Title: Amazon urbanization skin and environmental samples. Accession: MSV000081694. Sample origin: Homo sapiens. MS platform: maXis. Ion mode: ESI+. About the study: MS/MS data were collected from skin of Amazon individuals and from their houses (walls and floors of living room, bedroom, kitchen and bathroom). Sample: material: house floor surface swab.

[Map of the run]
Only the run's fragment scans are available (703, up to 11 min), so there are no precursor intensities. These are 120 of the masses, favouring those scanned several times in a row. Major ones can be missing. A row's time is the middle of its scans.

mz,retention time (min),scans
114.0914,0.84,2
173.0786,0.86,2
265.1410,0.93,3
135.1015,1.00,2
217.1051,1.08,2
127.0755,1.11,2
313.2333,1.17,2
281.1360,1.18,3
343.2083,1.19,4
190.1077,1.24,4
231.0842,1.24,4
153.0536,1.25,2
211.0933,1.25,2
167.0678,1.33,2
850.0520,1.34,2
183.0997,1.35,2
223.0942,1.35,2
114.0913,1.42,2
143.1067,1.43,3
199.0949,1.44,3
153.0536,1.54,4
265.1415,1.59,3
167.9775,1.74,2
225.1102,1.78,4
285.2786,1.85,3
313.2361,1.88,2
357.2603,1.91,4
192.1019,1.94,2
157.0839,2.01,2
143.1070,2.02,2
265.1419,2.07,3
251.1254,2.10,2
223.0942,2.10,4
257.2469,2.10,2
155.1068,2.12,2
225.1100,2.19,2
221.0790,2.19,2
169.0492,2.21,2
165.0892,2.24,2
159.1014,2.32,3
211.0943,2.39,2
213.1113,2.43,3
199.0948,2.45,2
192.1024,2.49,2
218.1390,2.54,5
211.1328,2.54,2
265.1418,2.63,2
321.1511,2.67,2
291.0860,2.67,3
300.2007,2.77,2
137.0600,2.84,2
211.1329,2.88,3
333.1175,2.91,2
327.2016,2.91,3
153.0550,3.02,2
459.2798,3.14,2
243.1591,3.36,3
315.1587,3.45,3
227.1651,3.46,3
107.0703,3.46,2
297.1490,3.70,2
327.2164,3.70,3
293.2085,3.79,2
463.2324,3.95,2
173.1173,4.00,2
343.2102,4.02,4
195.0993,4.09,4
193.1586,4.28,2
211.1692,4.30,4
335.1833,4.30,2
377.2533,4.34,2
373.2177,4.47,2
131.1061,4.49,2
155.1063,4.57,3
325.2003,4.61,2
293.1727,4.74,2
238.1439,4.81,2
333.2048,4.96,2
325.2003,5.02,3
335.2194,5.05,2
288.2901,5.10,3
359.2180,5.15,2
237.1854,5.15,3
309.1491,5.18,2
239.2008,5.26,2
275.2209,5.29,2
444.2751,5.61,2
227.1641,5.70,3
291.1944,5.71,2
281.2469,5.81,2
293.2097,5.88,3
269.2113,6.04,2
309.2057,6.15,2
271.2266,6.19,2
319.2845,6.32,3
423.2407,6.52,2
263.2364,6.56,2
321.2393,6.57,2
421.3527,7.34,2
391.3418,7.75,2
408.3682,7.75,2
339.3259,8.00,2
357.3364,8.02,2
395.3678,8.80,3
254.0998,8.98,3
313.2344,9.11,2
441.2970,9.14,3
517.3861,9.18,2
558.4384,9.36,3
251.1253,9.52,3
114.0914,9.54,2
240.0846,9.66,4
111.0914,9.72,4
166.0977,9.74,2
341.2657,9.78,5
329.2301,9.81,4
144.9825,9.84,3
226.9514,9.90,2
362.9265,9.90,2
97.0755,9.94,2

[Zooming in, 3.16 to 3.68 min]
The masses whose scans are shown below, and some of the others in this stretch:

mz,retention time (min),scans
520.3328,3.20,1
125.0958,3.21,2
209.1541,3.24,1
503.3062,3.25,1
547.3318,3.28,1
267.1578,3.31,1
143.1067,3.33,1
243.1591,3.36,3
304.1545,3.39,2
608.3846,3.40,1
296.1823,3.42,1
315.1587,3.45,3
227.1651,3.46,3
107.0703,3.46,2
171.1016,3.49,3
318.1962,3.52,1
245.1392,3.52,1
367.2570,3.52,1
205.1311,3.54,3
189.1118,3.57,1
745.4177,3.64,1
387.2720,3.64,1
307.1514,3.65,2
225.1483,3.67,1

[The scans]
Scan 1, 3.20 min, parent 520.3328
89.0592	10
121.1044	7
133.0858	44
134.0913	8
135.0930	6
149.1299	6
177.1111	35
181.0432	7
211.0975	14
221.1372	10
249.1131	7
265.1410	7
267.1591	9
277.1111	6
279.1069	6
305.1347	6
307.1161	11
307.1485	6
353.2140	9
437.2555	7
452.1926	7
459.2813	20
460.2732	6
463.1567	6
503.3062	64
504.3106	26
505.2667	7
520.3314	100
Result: undecaethylene glycol, OCCOCCOCCOCCOCCOCCOCCOCCOCCOCCOCCO; C22H46O12, [M+NH4]+. No standard was run. Confidence 0.93.
Fragment ions:
- 89.0592 C4H9O2+ from *CCOCCO
- 133.0858 C6H13O3+ from *CCOCCOCCO
- 177.1111 C8H17O4+ from *CCOCCOCCOCCO
- 211.0975 C11H15O4+
- 221.1372 C10H21O5+ from *CCOCCOCCOCCOCCO
- 249.1131 C14H17O4+
- 267.1591 C15H23O4+
- 279.1069 C11H19O8+
- 459.2813 C20H43O11+ from *OCCOCCOCCOCCOCCOCCOCCOCCOCCOCCO
- 460.2732 C19H42NO11+ (C3H8O lost)
- 503.3062 C22H47O12+ (NH3 lost)
- 520.3314 precursor
Possible structures for C22H46O12 [M+NH4]+ (probability):
- undecaethylene glycol, OCCOCCOCCOCCOCCOCCOCCOCCOCCOCCOCCO (0.93)
- something else (0.07)

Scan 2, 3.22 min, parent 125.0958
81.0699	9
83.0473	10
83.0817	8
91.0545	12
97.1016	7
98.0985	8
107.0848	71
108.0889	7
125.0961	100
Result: C8H13O+; most likely C8H12O as [M+H]+. No structure assigned. This scan alone may not settle the call. Confidence 0.78.
Fragment ions:
- 81.0699 C6H9+ (C2H4O lost)
- 91.0545 C7H7+
- 97.1016 C7H13+ (CO lost)
- 107.0848 C8H11+ (H2O lost)
- 125.0961 precursor
Possible structures for C8H12O [M+H]+ (probability):
- 3,6-dimethylcyclohex-3-en-1-one, CC1=CCC(C)C(=O)C1 (0.15)
- 6-Methyl-3,5-heptadien-2-one, CC(=O)C=CC=C(C)C (0.14)
- 4,6-dimethylcyclohex-3-en-1-one, CC1=CCC(=O)C(C)C1 (0.04)
- 3,5,5-trimethyl-2-cyclopenten-1-one, CC1=CC(=O)C(C)(C)C1 (0.03)
- something else (0.64)

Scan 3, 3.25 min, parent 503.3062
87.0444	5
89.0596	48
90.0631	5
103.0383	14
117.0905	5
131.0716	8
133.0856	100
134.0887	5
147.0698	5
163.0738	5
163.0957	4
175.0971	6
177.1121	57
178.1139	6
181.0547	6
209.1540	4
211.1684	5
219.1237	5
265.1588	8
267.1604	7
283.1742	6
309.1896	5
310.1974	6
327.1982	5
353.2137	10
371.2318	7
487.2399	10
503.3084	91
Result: Comes out with scan 1, and together they fit one molecule, C22H46O12, as [M+NH4]+ there and [M+H]+ here. [M+H]+ of C22H46O12. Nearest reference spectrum undecaethylene glycol, OCCOCCOCCOCCOCCOCCOCCOCCOCCOCCOCCO; the fit is partial, so an isomer is as likely.
Fragment ions:
- 87.0444 C4H7O2+
- 89.0596 C4H9O2+
- 117.0905 C6H13O2+
- 133.0856 C6H13O3+
- 175.0971 C8H15O4+
- 177.1121 C8H17O4+
- 283.1742 C12H27O7+
- 503.3084 precursor

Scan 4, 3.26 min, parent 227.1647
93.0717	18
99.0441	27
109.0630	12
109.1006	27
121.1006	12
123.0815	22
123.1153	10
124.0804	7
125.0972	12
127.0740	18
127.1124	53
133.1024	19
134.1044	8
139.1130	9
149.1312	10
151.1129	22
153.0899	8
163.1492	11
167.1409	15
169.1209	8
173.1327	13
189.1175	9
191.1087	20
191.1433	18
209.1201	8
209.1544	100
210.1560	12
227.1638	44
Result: C13H23O3+; most likely C13H22O3 as [M+H]+. No structure assigned. Confidence 0.83.
Fragment ions:
- 99.0441 C5H7O2+ (C8H16O lost)
- 109.1006 C8H13+ (C5H10O3 lost)
- 121.1006 C9H13+ (C4H10O3 lost)
- 123.0815 C8H11O+ (C5H12O2 lost)
- 125.0972 C8H13O+ (C5H10O2 lost)
- 127.1124 C8H15O+ (C5H8O2 lost)
- 153.0899 C9H13O2+ (C4H10O lost)
- 163.1492 C12H19+ (CH2O2 + H2O lost)
- 173.1327 C13H17+ (3 H2O lost)
- 191.1433 C13H19O+ (2 H2O lost)
- 209.1544 C13H21O2+ (H2O lost)
- 227.1638 precursor

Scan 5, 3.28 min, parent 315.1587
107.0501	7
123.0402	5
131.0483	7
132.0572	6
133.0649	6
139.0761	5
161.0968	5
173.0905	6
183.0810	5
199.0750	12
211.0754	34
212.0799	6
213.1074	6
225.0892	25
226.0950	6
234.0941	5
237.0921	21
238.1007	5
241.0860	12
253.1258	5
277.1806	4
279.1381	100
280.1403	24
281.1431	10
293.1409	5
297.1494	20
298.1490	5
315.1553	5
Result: [M+H]+ of C19H22O4; a weak lead is Oc1ccc2cc1Oc1ccc(cc1)CCC(O)CC(O)CC2 or something close to it. Confidence 0.51.
Fragment ions:
- 107.0501 C7H7O+
- 131.0483 C9H7O+ (C10H16O3 lost)
- 133.0649 C9H9O+ (C10H14O3 lost)
- 139.0761 C8H11O2+ (C11H12O2 lost)
- 161.0968 C11H13O+ (C8H10O3 lost)
- 183.0810 C13H11O+ (C6H12O3 lost)
- 199.0750 C13H11O2+ (C6H12O2 lost)
- 211.0754 C14H11O2+ (C5H12O2 lost)
- 237.0921 C16H13O2+
- 241.0860 C15H13O3+ (C4H10O lost)
- 279.1381 C19H19O2+ (2 H2O lost)
- 297.1494 C19H21O3+ (H2O lost)
- 315.1553 precursor
Possible structures for C19H22O4 [M+H]+ (probability):
- Oc1ccc2cc1Oc1ccc(cc1)CCC(O)CC(O)CC2 (0.16)
- Oc1ccc2cc1Oc1ccc(cc1)CCCCC(O)C(O)C2 (in silico) (0.04)
- Oc1ccc2cc1Oc1ccc(cc1)C(O)CCCC(O)CC2 (0.04)
- Oc1ccc2cc1Oc1ccc(cc1)C(O)CC(O)CCCC2 (0.03)
- something else (0.73)

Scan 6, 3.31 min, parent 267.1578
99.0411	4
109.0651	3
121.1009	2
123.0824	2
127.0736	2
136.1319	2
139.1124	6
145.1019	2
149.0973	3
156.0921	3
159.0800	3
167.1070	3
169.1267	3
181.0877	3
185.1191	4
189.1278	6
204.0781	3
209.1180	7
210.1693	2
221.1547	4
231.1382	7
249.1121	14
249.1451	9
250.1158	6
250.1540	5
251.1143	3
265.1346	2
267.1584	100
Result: Tentative composition C15H23O4+.

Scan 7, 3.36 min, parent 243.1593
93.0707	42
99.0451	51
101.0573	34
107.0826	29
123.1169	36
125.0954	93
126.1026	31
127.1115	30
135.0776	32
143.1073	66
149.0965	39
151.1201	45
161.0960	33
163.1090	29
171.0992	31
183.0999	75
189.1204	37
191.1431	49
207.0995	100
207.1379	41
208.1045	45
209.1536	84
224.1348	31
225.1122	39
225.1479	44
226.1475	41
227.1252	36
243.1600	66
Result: Tentative composition C13H23O4+. Some main peaks are unassigned, so the spectrum may be mixed.

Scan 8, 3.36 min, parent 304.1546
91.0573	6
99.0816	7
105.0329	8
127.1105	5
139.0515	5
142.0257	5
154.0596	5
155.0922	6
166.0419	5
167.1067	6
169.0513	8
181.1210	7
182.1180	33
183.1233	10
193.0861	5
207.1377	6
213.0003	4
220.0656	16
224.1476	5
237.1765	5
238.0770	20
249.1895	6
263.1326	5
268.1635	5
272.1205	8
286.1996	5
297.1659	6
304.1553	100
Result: C17H22NO4+; most likely C17H21NO4 as [M+H]+. No structure assigned.

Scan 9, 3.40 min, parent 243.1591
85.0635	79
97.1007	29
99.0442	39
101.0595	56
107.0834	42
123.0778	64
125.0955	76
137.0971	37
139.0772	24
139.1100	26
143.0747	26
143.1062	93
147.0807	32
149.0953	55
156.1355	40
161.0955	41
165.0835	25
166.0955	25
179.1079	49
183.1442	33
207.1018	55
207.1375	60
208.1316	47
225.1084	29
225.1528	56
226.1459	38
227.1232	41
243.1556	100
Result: Neutral losses: 2 H2O to 207.1375, C6H10O4 to 97.1007. By mass alone: 137.0971 C9H13O+, 97.1007 C7H13+.

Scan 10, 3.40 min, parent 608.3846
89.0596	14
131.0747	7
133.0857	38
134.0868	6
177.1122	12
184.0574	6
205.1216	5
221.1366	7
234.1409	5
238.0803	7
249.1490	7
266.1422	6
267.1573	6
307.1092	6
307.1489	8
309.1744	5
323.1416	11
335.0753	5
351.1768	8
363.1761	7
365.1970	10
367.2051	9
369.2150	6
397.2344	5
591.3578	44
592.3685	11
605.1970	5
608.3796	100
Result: Neutral losses: NH3 to 591.3578. By mass alone: 89.0596 C4H9O2+. Possible markers: 89.0596 (polyethylene glycol unit). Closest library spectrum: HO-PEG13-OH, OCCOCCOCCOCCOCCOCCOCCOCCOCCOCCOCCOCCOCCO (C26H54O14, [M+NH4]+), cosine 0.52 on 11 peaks; too weak to name it.

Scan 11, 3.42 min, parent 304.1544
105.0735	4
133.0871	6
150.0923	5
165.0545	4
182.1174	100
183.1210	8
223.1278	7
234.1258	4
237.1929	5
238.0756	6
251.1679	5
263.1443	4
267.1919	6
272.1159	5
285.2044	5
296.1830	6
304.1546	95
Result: C17H22NO4+; most likely C17H21NO4 as [M+H]+. No structure assigned. Confidence 0.98.
Fragment ions:
- 150.0923 C9H12NO+ (C8H10O3 lost)
- 165.0545 C9H9O3+ (C8H13NO lost)
- 182.1174 C10H16NO2+ (C7H6O2 lost)
- 304.1546 precursor
Possible structures for C17H21NO4 [M+H]+ (probability):
- CCOC(=O)C1C2CCC(CC1OC(=O)c1ccccc1)N2 (0.29)
- Cocaine, COC(=O)C1C(OC(=O)c2ccccc2)CC2CCC1N2C (0.28)
- something else (0.43)

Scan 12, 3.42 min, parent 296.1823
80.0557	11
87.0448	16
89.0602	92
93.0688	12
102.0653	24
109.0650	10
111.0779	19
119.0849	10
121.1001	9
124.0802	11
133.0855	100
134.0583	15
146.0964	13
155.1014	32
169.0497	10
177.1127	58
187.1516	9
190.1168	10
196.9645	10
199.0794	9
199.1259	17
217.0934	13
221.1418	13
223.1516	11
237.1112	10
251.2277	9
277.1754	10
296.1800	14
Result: By mass alone: 102.0653 C3H8N3O+, 89.0602 C4H9O2+, 87.0448 C4H7O2+. Possible markers: 89.0602 (polyethylene glycol unit).

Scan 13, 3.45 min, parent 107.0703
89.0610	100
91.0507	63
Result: Composition C4H11O3+; not identified further. This scan alone may not settle the call.

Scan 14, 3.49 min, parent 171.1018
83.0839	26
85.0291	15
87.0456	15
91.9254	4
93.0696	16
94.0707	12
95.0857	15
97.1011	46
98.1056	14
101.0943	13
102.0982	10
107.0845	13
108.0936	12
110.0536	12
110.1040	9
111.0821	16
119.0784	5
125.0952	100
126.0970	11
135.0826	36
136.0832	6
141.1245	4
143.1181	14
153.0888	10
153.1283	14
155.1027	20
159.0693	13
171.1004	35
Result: Composition C9H15O3+; not identified further. This scan alone may not settle the call. Confidence 0.98.
Fragment ions:
- 85.0291 C4H5O2+ (C5H10O lost)
- 93.0696 C7H9+ (C2H6O3 lost)
- 95.0857 C7H11+ (C2H4O3 lost)
- 97.1011 C7H13+ (C2H2O3 lost)
- 107.0845 C8H11+ (CH2O2 + H2O lost)
- 125.0952 C8H13O+ (CH2O2 lost)
- 171.1004 precursor

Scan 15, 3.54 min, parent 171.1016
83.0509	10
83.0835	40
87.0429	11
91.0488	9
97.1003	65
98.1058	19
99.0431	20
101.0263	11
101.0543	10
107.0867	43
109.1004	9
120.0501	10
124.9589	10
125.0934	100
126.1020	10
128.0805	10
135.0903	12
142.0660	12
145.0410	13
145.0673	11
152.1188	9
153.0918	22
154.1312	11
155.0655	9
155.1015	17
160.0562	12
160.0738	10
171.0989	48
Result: Composition C9H15O3+; not identified further.

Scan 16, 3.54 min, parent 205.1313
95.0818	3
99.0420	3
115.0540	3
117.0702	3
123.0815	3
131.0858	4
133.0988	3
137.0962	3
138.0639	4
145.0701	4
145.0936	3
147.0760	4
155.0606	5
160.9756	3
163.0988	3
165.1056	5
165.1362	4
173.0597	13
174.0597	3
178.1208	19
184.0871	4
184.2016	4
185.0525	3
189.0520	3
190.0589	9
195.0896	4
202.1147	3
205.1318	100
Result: Tentative composition C10H18N2NaO+. Another ion of the same compound would help confirm this.

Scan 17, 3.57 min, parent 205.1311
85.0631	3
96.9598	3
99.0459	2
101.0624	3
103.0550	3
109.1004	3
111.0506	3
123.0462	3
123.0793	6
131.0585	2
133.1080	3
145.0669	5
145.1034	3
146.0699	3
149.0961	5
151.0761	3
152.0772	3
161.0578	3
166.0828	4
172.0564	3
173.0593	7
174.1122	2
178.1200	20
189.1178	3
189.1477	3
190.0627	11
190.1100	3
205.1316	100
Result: Tentative composition C10H18N2NaO+. Another ion of the same compound would help confirm this.

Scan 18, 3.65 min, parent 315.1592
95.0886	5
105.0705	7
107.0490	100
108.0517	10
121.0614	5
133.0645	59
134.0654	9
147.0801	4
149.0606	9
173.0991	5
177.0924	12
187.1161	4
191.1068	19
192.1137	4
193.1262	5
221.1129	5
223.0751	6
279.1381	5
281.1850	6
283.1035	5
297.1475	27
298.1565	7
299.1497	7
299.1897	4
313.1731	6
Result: [M+H]+ of C19H22O4; a weak lead is Platyphyllonol, O=C(CCc1ccc(O)cc1)CC(O)CCc1ccc(O)cc1 or something close to it. Confidence 0.66.
Fragment ions:
- 105.0705 C8H9+
- 107.0490 C7H7O+
- 133.0645 C9H9O+ (C10H14O3 lost)
- 147.0801 C10H11O+ (C9H12O3 lost)
- 149.0606 C9H9O2+ (C10H14O2 lost)
- 191.1068 C12H15O2+ (C7H8O2 lost)
- 279.1381 C19H19O2+ (2 H2O lost)
- 297.1475 C19H21O3+ (H2O lost)
Possible structures for C19H22O4 [M+H]+ (probability):
- Platyphyllonol, O=C(CCc1ccc(O)cc1)CC(O)CCc1ccc(O)cc1 (0.35)
- something else (0.65)

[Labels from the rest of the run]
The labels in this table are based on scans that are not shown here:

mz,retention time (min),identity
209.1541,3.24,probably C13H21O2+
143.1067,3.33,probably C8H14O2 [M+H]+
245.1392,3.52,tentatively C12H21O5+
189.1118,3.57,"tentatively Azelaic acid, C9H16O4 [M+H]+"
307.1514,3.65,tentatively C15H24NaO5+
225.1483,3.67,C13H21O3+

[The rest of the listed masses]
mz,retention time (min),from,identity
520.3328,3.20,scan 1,"undecaethylene glycol, C22H46O12 [M+NH4]+, usually a lab contaminant"
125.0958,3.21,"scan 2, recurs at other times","probably C8H12O [M+H]+ (perhaps background, or a peak's tail)"
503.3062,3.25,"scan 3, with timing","probably [M+H]+ of the molecule that gives 520.3328 (undecaethylene glycol), usually a lab contaminant"
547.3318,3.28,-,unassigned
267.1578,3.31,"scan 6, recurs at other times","tentatively C15H23O4+ (perhaps background, or a peak's tail)"
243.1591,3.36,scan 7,tentatively C13H23O4+ (the spectrum may be mixed)
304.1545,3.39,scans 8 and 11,probably C17H21NO4 [M+H]+
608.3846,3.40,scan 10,unassigned
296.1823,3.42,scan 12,unassigned
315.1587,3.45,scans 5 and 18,"tentatively Oc1ccc2cc1Oc1ccc(cc1)CCC(O)CC(O)CC2 or an isomer, C19H22O4 [M+H]+"
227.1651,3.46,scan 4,probably C13H22O3 [M+H]+
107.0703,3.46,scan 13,probably C4H11O3+
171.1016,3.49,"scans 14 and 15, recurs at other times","probably C9H15O3+ (perhaps background, or a peak's tail)"
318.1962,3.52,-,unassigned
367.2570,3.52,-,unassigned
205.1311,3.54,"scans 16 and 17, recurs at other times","tentatively C10H18N2NaO+ (perhaps background, or a peak's tail)"
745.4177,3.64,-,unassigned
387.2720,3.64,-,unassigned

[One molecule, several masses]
- At 3.20 min, 2 masses probably come from one molecule, undecaethylene glycol (C22H46O12), usually a lab contaminant: 520.3328 [M+NH4]+ and 503.3062 [M+H]+.